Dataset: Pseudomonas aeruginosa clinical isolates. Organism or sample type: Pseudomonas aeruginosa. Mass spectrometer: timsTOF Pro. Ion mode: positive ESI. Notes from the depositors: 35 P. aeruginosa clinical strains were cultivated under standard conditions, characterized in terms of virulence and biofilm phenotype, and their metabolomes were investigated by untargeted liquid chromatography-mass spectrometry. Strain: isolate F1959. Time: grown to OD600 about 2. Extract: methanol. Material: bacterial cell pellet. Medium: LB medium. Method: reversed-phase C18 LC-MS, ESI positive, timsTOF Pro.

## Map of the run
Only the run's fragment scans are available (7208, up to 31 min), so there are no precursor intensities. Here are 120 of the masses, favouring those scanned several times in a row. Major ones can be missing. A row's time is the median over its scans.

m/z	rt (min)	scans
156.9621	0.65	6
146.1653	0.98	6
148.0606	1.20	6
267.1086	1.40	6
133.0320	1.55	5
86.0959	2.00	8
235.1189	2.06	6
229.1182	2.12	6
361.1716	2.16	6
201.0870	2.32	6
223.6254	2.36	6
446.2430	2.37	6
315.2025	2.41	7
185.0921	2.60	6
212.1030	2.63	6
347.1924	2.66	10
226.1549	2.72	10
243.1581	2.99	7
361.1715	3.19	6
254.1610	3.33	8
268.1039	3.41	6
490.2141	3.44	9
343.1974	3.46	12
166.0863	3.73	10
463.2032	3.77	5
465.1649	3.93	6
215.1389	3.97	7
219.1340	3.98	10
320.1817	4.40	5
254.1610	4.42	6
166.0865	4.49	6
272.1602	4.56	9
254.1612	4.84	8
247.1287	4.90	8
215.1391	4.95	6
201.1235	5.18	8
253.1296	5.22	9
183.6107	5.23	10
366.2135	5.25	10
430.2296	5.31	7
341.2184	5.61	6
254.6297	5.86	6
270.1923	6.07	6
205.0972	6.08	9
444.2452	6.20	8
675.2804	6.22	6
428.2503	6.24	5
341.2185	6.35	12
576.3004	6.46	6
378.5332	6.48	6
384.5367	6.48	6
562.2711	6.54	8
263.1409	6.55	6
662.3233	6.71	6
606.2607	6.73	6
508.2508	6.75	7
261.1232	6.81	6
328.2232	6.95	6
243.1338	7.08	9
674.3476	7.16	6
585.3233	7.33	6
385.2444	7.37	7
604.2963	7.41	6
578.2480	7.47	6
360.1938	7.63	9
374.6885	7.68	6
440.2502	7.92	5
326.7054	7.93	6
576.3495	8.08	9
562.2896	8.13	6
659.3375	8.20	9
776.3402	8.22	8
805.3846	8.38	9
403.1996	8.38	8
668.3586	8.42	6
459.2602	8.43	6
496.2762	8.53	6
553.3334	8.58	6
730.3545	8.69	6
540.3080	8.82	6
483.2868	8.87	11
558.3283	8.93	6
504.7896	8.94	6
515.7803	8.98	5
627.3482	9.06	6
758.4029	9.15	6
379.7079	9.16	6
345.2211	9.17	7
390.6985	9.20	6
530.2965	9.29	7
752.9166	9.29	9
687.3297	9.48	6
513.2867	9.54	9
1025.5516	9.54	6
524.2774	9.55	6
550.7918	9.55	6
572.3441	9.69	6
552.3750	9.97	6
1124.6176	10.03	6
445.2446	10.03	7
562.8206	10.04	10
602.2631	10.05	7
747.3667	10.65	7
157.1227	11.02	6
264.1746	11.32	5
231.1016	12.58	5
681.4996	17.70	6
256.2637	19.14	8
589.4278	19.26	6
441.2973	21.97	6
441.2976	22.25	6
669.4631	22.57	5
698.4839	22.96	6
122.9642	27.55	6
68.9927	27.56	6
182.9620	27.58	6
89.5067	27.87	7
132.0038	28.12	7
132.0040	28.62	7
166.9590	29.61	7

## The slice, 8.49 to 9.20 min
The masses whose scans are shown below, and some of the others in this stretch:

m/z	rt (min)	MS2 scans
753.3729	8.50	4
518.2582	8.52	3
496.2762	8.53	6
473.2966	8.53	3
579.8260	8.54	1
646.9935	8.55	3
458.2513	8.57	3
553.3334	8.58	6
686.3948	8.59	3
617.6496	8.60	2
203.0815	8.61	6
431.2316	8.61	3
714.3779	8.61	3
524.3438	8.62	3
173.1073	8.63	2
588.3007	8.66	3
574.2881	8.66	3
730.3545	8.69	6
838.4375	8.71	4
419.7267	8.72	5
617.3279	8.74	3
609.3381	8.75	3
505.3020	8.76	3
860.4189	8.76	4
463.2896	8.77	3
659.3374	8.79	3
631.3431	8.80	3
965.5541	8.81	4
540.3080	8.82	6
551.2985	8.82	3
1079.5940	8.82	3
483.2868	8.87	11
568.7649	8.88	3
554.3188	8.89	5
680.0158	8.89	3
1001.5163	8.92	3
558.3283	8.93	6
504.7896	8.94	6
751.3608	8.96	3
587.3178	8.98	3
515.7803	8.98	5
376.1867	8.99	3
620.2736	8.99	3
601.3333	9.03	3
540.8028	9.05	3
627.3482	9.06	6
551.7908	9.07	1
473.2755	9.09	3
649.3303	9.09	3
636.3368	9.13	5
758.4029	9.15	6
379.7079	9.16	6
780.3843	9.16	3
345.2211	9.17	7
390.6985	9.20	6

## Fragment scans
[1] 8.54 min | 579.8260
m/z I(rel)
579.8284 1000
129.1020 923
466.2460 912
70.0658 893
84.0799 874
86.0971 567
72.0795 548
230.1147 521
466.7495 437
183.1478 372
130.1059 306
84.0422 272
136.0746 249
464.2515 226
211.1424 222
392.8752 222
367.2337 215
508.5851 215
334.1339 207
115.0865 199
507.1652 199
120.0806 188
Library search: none. No formula scored well. Fragments with one fitting formula: 120.0806 C8H10N+, 115.0865 C5H11N2O+, 86.0971 C5H12N+, 70.0658 C4H8N+. Commonly read as 120.0806 (phenylalanine immonium), 86.0971 (leucine or isoleucine immonium), 70.0658 (proline immonium), though other structures fit.

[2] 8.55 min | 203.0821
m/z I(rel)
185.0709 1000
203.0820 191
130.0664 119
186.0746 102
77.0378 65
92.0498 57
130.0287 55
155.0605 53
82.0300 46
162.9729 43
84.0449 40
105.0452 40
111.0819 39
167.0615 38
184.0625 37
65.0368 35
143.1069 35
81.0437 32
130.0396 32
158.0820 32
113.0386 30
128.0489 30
Tentatively Vasicinone, O=c1c2ccccc2nc2n1CCC2O (C11H10N2O2, [M+H]+). A better scan would help confirm this. (p = 0.55).
Ranked candidates for C11H10N2O2 [M+H]+:
- Vasicinone, O=c1c2ccccc2nc2n1CCC2O: 55%
- none of these: 45%
Peak assignments:
- 203.0820 C11H11N2O2+ (precursor)
- 185.0709 C11H9N2O+ (loss of H2O)
- 155.0605 C10H7N2+ (loss of CH4O2)
- 105.0452 C6H5N2+ (loss of C5H6O2)
- 92.0498 C6H6N+
- 84.0449 C4H6NO+
- 77.0378 C6H5+

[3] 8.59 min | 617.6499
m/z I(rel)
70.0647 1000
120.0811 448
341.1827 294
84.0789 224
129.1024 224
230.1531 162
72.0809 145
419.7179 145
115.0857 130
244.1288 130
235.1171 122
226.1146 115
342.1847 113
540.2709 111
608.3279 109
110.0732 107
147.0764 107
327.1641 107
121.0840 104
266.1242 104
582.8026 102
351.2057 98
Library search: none. No formula scored well. Fragments with one fitting formula: 147.0764 C5H11N2O3+, 129.1024 C6H13N2O+, 120.0811 C8H10N+, 72.0809 C4H10N+, 70.0647 C4H8N+. Commonly read as 120.0811 (phenylalanine immonium), 70.0647 (proline immonium), though other structures fit.

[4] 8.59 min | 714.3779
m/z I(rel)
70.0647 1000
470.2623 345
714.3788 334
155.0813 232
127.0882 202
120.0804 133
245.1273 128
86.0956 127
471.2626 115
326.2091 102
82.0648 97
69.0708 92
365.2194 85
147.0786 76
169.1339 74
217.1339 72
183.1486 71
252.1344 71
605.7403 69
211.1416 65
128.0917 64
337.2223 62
Likely formula C35H51N7O9 ([M+H]+, ion C35H52N7O9+). A better scan would help confirm this. (p = 0.78).
Ranked candidates for C35H51N7O9 [M+H]+:
- CCC(C)C(NC(=O)C1CCCN1C(=O)CNC(=O)C1CCCN1C(=O)C(Cc1ccccc1)NC(=O)C1CCCN1)C(=O)NC(CO)C(=O)O (in silico): 10%
- none of these: 90%
Peak assignments:
- 714.3788 C35H52N7O9+ (precursor)
- 470.2623 C21H36N5O7+
- 365.2194 C18H29N4O4+
- 252.1344 C12H18N3O3+
- 245.1273 C12H15N5O+•
- 217.1339 C13H17N2O+
- 183.1486 C10H19N2O+
- 169.1339 C9H17N2O+
- 155.0813 C7H11N2O2+
- 120.0804 C8H10N+
- 86.0956 C5H12N+
- 82.0648 C5H8N+
- 70.0647 C4H8N+
- 69.0708 C5H9+

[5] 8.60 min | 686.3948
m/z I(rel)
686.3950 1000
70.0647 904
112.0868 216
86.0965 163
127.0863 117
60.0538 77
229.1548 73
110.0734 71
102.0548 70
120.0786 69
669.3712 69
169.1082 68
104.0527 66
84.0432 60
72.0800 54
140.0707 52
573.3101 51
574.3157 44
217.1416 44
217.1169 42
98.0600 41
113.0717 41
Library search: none. Candidate ion formulas, none certain: C36H56N5O6S+, score 0.13; C32H56N5O11+, score 0.10. Fragments with one fitting formula: 169.1082 C7H13N4O+, 140.0707 C7H10NO2+, 112.0868 C5H10N3+, 102.0548 C4H8NO2+, 86.0965 C5H12N+, 70.0647 C4H8N+. Commonly read as 86.0965 (leucine or isoleucine immonium), 70.0647 (proline immonium), though other structures fit.

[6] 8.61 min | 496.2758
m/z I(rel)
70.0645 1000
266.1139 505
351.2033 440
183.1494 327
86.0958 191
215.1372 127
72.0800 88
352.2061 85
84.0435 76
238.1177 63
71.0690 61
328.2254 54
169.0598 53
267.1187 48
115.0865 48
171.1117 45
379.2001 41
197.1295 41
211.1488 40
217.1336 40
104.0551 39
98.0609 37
Likely formula C23H37N5O7 ([M+H]+, ion C23H38N5O7+). (p = 0.90). Class: Polypeptides.
Ranked candidates for C23H37N5O7 [M+H]+:
- CCC(C)C(NC(=O)C1CCCN1C(=O)CNC(=O)C1CCC(=O)N1)C(=O)NC(C(=O)O)C(C)C (in silico): 8%
- CC(C)CC(NC(=O)C1CCCN1C(=O)CNC(=O)C1CCC(=O)N1)C(=O)NC(C(=O)O)C(C)C (in silico): 6%
- none of these: 86%
Peak assignments:
- 351.2033 C17H27N4O4+
- 266.1139 C12H16N3O4+
- 238.1177 C11H16N3O3+
- 197.1295 C10H17N2O2+
- 183.1494 C10H19N2O+
- 115.0865 C5H11N2O+
- 86.0958 C5H12N+
- 84.0435 C4H6NO+
- 72.0800 C4H10N+
- 70.0645 C4H8N+

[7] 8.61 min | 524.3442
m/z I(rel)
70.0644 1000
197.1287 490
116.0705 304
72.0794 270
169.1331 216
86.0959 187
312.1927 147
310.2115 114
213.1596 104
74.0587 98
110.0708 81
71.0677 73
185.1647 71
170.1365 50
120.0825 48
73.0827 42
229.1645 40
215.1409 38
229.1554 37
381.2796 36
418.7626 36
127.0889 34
Tentatively CC(C)CC(NC(=O)C(N)C(C)C)C(=O)N1CCCC1C(=O)NC(C(=O)N1CCCC1C(=O)O)C(C)C or a related isomer (C26H45N5O6, [M+H]+). (p = 0.57). Class: Polypeptides.
Peak assignments:
- 312.1927 C15H26N3O4+
- 310.2115 C16H28N3O3+
- 213.1596 C11H21N2O2+
- 197.1287 C10H17N2O2+
- 185.1647 C10H21N2O+
- 169.1331 C9H17N2O+
- 116.0705 C5H10NO2+
- 110.0708 C5H8N3+
- 86.0959 C5H12N+
- 70.0644 C4H8N+

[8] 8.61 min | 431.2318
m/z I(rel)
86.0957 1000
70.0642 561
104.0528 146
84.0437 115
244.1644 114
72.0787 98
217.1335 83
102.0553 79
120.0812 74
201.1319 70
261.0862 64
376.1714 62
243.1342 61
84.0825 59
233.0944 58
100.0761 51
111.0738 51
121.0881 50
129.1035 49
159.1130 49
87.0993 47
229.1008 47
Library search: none. No formula scored well. Fragments with one fitting formula: 120.0812 C8H10N+, 102.0553 C4H8NO2+, 100.0761 C5H10NO+, 86.0957 C5H12N+, 84.0437 C4H6NO+. Commonly read as 86.0957 (leucine or isoleucine immonium), though other structures fit.

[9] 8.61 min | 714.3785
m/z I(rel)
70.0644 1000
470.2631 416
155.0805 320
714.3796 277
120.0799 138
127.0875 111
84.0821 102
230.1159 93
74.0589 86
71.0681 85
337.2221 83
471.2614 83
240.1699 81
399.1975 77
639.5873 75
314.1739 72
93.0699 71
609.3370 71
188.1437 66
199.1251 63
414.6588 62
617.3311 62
Likely formula C35H51N7O9 ([M+H]+, ion C35H52N7O9+). A better scan would help confirm this. (p = 0.77).
Ranked candidates for C35H51N7O9 [M+H]+:
- CCC(C)C(NC(=O)C1CCCN1C(=O)CNC(=O)C1CCCN1C(=O)C(Cc1ccccc1)NC(=O)C1CCCN1)C(=O)NC(CO)C(=O)O (in silico): 10%
- none of these: 90%
Peak assignments:
- 714.3796 C35H52N7O9+ (precursor)
- 617.3311 C30H45N6O8+ (loss of C5H7NO)
- 230.1159 C10H12N7+
- 188.1437 C13H18N+
- 155.0805 C5H9N5O+•
- 127.0875 C6H11N2O+
- 120.0799 C8H10N+
- 93.0699 C7H9+
- 70.0644 C4H8N+

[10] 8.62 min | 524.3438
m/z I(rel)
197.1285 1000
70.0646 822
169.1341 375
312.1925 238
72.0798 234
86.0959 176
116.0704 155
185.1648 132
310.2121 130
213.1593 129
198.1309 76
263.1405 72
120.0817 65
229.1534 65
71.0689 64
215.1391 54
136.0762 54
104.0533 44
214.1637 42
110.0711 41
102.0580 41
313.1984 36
Tentatively CC(C)CC(NC(=O)C(N)C(C)C)C(=O)N1CCCC1C(=O)NC(C(=O)N1CCCC1C(=O)O)C(C)C or a related isomer (C26H45N5O6, [M+H]+). (p = 0.58). Class: Polypeptides.
Peak assignments:
- 312.1925 C15H26N3O4+
- 310.2121 C16H28N3O3+
- 263.1405 C14H19N2O3+
- 215.1391 C10H19N2O3+
- 213.1593 C11H21N2O2+
- 197.1285 C10H17N2O2+
- 185.1648 C10H21N2O+
- 169.1341 C9H17N2O+
- 136.0762 C8H10NO+
- 120.0817 C8H10N+
- 116.0704 C5H10NO2+
- 110.0711 C5H8N3+
- 86.0959 C5H12N+
- 72.0798 C4H10N+
- 70.0646 C4H8N+

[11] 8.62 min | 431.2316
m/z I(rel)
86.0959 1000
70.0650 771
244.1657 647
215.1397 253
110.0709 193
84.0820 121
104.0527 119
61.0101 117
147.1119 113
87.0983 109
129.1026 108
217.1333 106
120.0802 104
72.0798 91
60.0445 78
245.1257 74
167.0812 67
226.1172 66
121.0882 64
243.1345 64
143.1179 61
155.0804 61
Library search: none. Candidate ion formulas, none certain: C19H35N4O5S+, score 0.09. Fragments with one fitting formula: 143.1179 C7H15N2O+, 129.1026 C6H13N2O+, 120.0802 C8H10N+, 110.0709 C5H8N3+, 86.0959 C5H12N+, 70.0650 C4H8N+, 60.0445 C2H6NO+. Commonly read as 110.0709 (histidine immonium), 86.0959 (leucine or isoleucine immonium), 70.0650 (proline immonium), though other structures fit.

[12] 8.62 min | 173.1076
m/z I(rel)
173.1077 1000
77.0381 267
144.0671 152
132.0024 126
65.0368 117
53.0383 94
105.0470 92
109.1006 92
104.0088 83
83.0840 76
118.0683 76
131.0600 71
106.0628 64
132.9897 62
Tentative composition C11H13N2+.

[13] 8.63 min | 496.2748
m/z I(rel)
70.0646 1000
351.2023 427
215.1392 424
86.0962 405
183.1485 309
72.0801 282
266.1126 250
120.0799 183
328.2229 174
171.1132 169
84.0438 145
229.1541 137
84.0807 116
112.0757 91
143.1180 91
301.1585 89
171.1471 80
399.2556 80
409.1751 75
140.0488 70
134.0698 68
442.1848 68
Likely formula C23H37N5O7 ([M+H]+, ion C23H38N5O7+). (p = 0.86). Class: Polypeptides. A better scan would help confirm this.
Ranked candidates for C23H37N5O7 [M+H]+:
- CCC(C)C(NC(=O)C1CCCN1C(=O)CNC(=O)C1CCC(=O)N1)C(=O)NC(C(=O)O)C(C)C (in silico): 6%
- CC(C)CC(NC(=O)C1CCCN1C(=O)CNC(=O)C1CCC(=O)N1)C(=O)NC(C(=O)O)C(C)C (in silico): 4%
- none of these: 90%
Peak assignments:
- 351.2023 C17H27N4O4+
- 328.2229 C16H30N3O4+
- 266.1126 C12H16N3O4+
- 229.1541 C11H21N2O3+
- 215.1392 C10H19N2O3+
- 183.1485 C10H19N2O+
- 171.1132 C8H15N2O2+
- 143.1180 C7H15N2O+
- 140.0488 C10H6N+
- 112.0757 C6H10NO+
- 86.0962 C5H12N+
- 84.0807 C5H10N+
- 84.0438 C4H6NO+
- 72.0801 C4H10N+
- 70.0646 C4H8N+

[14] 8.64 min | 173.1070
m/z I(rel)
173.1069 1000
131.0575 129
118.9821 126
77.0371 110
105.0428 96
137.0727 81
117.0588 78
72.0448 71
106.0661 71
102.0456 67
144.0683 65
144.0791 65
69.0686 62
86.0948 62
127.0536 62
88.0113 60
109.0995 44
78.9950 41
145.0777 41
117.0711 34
Tentative composition C11H13N2+.

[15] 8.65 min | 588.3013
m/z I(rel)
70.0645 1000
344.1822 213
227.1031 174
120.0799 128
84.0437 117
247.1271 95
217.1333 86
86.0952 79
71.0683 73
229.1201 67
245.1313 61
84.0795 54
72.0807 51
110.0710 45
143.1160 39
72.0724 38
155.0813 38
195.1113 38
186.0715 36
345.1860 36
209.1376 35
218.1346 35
Likely formula C29H41N5O8 ([M+H]+, ion C29H42N5O8+). (p = 0.87). Class: Polypeptides.
Ranked candidates for C29H41N5O8 [M+H]+:
- CC(C)C(NC(=O)C(CCC(=O)O)NC(=O)C1CCCN1C(=O)C(Cc1ccccc1)NC(=O)C1CCCN1)C(=O)O (in silico): 17%
- CC(C)C(NC(=O)C(CCC(=O)O)NC(=O)C1CCCN1C(=O)C1CCCN1C(=O)C(N)Cc1ccccc1)C(=O)O (in silico): 5%
- none of these: 78%
Peak assignments:
- 344.1822 C15H26N3O6+
- 227.1031 C10H15N2O4+
- 217.1333 C13H17N2O+
- 120.0799 C8H10N+
- 110.0710 C5H8N3+
- 84.0437 C4H6NO+
- 72.0807 C4H10N+
- 70.0645 C4H8N+

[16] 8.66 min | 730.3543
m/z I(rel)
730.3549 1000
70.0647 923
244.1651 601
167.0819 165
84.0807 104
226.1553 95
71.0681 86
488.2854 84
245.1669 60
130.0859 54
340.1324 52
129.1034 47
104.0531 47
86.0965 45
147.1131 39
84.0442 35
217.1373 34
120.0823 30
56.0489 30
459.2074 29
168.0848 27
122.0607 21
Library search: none. No formula scored well. Fragments with one fitting formula: 167.0819 C8H11N2O2+, 84.0807 C5H10N+, 70.0647 C4H8N+. Commonly read as 70.0647 (proline immonium), though other structures fit.

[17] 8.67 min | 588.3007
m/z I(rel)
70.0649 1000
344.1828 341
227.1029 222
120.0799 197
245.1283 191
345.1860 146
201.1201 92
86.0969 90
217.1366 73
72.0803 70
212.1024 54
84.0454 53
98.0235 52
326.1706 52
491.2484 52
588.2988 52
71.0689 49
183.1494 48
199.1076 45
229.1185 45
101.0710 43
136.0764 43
Likely formula C29H41N5O8 ([M+H]+, ion C29H42N5O8+). (p = 0.89). Class: Polypeptides.
Ranked candidates for C29H41N5O8 [M+H]+:
- CC(C)C(NC(=O)C(CCC(=O)O)NC(=O)C1CCCN1C(=O)C(Cc1ccccc1)NC(=O)C1CCCN1)C(=O)O (in silico): 17%
- CC(C)C(NC(=O)C(CCC(=O)O)NC(=O)C1CCCN1C(=O)C1CCCN1C(=O)C(N)Cc1ccccc1)C(=O)O (in silico): 5%
- none of these: 78%
Peak assignments:
- 588.2988 C29H42N5O8+ (precursor)
- 491.2484 C24H35N4O7+ (loss of C5H7NO)
- 344.1828 C15H26N3O6+
- 326.1706 C15H24N3O5+
- 245.1283 C14H17N2O2+
- 229.1185 C10H17N2O4+
- 227.1029 C10H15N2O4+
- 212.1024 C9H14N3O3+
- 199.1076 C9H15N2O3+
- 183.1494 C10H19N2O+
- 136.0764 C8H10NO+
- 101.0710 C4H9N2O+
- 98.0235 C4H4NO2+
- 86.0969 C5H12N+
- 84.0454 C4H6NO+
- 72.0803 C4H10N+
- 70.0649 C4H8N+

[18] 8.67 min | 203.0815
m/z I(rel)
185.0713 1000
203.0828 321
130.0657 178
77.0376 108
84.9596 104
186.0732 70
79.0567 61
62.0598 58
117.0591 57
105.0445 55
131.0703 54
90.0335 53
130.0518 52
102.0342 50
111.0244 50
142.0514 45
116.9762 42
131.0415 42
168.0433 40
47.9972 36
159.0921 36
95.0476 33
Tentatively Vasicinone, O=c1c2ccccc2nc2n1CCC2O (C11H10N2O2, [M+H]+). (p = 0.61).
Ranked candidates for C11H10N2O2 [M+H]+:
- Vasicinone, O=c1c2ccccc2nc2n1CCC2O: 61%
- none of these: 39%
Peak assignments:
- 203.0828 C11H11N2O2+ (precursor)
- 185.0713 C11H9N2O+ (loss of H2O)
- 130.0657 C9H8N+ (loss of C2H3NO2)
- 105.0445 C6H5N2+ (loss of C5H6O2)
- 102.0342 C7H4N+
- 90.0335 C6H4N+

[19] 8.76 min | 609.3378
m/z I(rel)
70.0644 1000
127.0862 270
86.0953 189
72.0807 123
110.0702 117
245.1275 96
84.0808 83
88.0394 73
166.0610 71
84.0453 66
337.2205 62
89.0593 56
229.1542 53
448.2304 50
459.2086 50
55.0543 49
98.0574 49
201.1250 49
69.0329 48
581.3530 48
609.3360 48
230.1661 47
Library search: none. No formula scored well. Fragments with one fitting formula: 89.0593 C4H9O2+, 88.0394 C3H6NO2+, 84.0808 C5H10N+, 72.0807 C4H10N+, 70.0644 C4H8N+. Commonly read as 70.0644 (proline immonium), though other structures fit.

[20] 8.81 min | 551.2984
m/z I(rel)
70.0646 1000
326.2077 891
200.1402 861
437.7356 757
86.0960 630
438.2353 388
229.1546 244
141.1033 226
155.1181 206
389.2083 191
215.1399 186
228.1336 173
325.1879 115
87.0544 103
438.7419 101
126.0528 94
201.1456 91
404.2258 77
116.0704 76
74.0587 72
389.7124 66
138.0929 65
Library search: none. No formula scored well. Fragments with one fitting formula: 155.1181 C8H15N2O+, 116.0704 C5H10NO2+, 86.0960 C5H12N+, 70.0646 C4H8N+. Commonly read as 86.0960 (leucine or isoleucine immonium), 70.0646 (proline immonium), though other structures fit.

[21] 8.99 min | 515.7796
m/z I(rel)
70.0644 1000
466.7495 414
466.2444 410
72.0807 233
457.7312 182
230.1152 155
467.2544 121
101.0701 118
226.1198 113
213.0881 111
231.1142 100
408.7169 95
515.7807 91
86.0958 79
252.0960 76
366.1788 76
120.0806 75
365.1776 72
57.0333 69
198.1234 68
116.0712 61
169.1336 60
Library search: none. No formula scored well. Fragments with one fitting formula: 120.0806 C8H10N+, 116.0712 C5H10NO2+, 86.0958 C5H12N+, 72.0807 C4H10N+, 70.0644 C4H8N+, 57.0333 C3H5O+. Commonly read as 70.0644 (proline immonium), though other structures fit.

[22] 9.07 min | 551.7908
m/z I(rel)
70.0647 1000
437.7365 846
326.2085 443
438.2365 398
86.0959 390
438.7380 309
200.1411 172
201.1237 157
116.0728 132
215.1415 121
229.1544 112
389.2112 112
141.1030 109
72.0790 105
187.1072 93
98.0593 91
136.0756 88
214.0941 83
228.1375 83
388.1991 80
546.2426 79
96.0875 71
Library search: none. No formula scored well. Fragments with one fitting formula: 141.1030 C7H13N2O+, 86.0959 C5H12N+, 70.0647 C4H8N+. Commonly read as 86.0959 (leucine or isoleucine immonium), 70.0647 (proline immonium), though other structures fit.

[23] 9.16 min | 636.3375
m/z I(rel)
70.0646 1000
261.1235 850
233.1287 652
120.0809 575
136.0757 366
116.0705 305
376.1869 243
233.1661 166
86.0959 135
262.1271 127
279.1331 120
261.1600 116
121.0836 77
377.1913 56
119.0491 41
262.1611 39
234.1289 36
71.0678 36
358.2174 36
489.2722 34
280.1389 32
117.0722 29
Likely formula C34H45N5O7 ([M+H]+, ion C34H46N5O7+). (p = 0.99).
Ranked candidates for C34H45N5O7 [M+H]+:
- CCC(C)C(NC(=O)C(N)Cc1ccccc1)C(=O)N1CCCC1C(=O)NC(Cc1ccc(O)cc1)C(=O)N1CCCC1C(=O)O (in silico): 7%
- CC(C)CC(NC(=O)C(N)Cc1ccccc1)C(=O)N1CCCC1C(=O)NC(Cc1ccc(O)cc1)C(=O)N1CCCC1C(=O)O (in silico): 3%
- none of these: 90%
Peak assignments:
- 376.1869 C19H26N3O5+
- 261.1600 C15H21N2O2+
- 261.1235 C14H17N2O3+
- 233.1661 C14H21N2O+
- 233.1287 C13H17N2O2+
- 136.0757 C8H10NO+
- 120.0809 C8H10N+
- 119.0491 C8H7O+
- 116.0705 C5H10NO2+
- 86.0959 C5H12N+
- 70.0646 C4H8N+

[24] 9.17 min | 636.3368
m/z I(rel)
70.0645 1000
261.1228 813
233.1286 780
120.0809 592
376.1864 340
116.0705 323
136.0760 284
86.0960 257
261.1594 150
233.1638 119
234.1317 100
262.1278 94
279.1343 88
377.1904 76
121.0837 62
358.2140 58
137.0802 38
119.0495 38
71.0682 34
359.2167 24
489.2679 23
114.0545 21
Likely formula C34H45N5O7 ([M+H]+, ion C34H46N5O7+). (p = 0.99).
Ranked candidates for C34H45N5O7 [M+H]+:
- CCC(C)C(NC(=O)C(N)Cc1ccccc1)C(=O)N1CCCC1C(=O)NC(Cc1ccc(O)cc1)C(=O)N1CCCC1C(=O)O (in silico): 7%
- CC(C)CC(NC(=O)C(N)Cc1ccccc1)C(=O)N1CCCC1C(=O)NC(Cc1ccc(O)cc1)C(=O)N1CCCC1C(=O)O (in silico): 3%
- none of these: 90%
Peak assignments:
- 376.1864 C19H26N3O5+
- 279.1343 C14H19N2O4+
- 261.1594 C15H21N2O2+
- 261.1228 C14H17N2O3+
- 233.1286 C13H17N2O2+
- 136.0760 C8H10NO+
- 120.0809 C8H10N+
- 116.0705 C5H10NO2+
- 86.0960 C5H12N+
- 70.0645 C4H8N+

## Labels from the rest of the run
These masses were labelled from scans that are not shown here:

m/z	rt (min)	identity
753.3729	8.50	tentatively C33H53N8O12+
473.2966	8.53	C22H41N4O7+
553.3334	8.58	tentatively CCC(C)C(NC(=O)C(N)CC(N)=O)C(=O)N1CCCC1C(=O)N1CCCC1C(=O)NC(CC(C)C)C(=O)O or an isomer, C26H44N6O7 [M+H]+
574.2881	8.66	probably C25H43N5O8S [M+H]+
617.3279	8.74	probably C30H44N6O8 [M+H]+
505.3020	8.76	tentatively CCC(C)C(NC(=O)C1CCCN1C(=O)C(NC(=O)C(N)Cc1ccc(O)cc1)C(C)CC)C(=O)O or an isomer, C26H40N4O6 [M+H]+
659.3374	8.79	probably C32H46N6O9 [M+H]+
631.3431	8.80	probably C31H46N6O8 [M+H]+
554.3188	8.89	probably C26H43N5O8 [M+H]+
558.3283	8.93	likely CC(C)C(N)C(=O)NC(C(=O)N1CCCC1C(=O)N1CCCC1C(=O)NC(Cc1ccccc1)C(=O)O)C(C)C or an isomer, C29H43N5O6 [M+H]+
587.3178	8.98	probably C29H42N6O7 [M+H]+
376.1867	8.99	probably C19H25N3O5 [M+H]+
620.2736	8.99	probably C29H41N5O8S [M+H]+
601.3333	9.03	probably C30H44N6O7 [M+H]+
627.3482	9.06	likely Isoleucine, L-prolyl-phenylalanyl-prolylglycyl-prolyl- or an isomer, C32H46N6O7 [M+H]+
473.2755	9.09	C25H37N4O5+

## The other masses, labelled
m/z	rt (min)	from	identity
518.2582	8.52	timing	probably [M+Na]+ of the molecule that gives 496.2762 (C23H37N5O7)
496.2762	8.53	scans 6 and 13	probably C23H37N5O7 [M+H]+
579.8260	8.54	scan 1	not assigned
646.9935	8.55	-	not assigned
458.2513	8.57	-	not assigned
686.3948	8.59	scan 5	not assigned
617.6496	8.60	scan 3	not assigned
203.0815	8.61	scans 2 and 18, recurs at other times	tentatively Vasicinone, C11H10N2O2 [M+H]+ (perhaps background, or a peak's tail)
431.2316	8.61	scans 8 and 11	not assigned
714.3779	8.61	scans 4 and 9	probably C35H51N7O9 [M+H]+
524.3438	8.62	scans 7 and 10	tentatively CC(C)CC(NC(=O)C(N)C(C)C)C(=O)N1CCCC1C(=O)NC(C(=O)N1CCCC1C(=O)O)C(C)C or an isomer, C26H45N5O6 [M+H]+
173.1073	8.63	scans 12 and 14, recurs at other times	tentatively C11H13N2+ (perhaps background, or a peak's tail)
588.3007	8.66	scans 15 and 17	probably C29H41N5O8 [M+H]+
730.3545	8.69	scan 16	not assigned
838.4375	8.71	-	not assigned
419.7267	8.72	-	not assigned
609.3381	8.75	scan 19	not assigned
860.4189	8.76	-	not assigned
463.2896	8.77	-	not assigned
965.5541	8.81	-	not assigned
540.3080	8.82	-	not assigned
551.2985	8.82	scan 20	not assigned
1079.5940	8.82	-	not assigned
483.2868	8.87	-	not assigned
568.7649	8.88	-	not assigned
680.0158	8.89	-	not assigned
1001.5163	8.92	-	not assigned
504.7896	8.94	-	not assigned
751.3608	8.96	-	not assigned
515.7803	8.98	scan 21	not assigned
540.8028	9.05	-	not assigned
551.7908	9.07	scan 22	not assigned
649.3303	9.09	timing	probably [M+Na]+ of the molecule that gives 627.3482 (C32H46N6O7)
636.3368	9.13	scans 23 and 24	probably C34H45N5O7 [M+H]+
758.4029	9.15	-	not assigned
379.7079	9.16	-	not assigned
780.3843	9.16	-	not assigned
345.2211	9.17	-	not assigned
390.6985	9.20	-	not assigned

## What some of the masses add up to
- At 8.53 min, 2 masses probably come from one molecule, C23H37N5O7: 496.2762 [M+H]+ and 518.2582 [M+Na]+.
- At 9.06 min, 2 masses probably come from one molecule, likely Isoleucine, L-prolyl-phenylalanyl-prolylglycyl-prolyl- or an isomer (C32H46N6O7): 627.3482 [M+H]+ and 649.3303 [M+Na]+.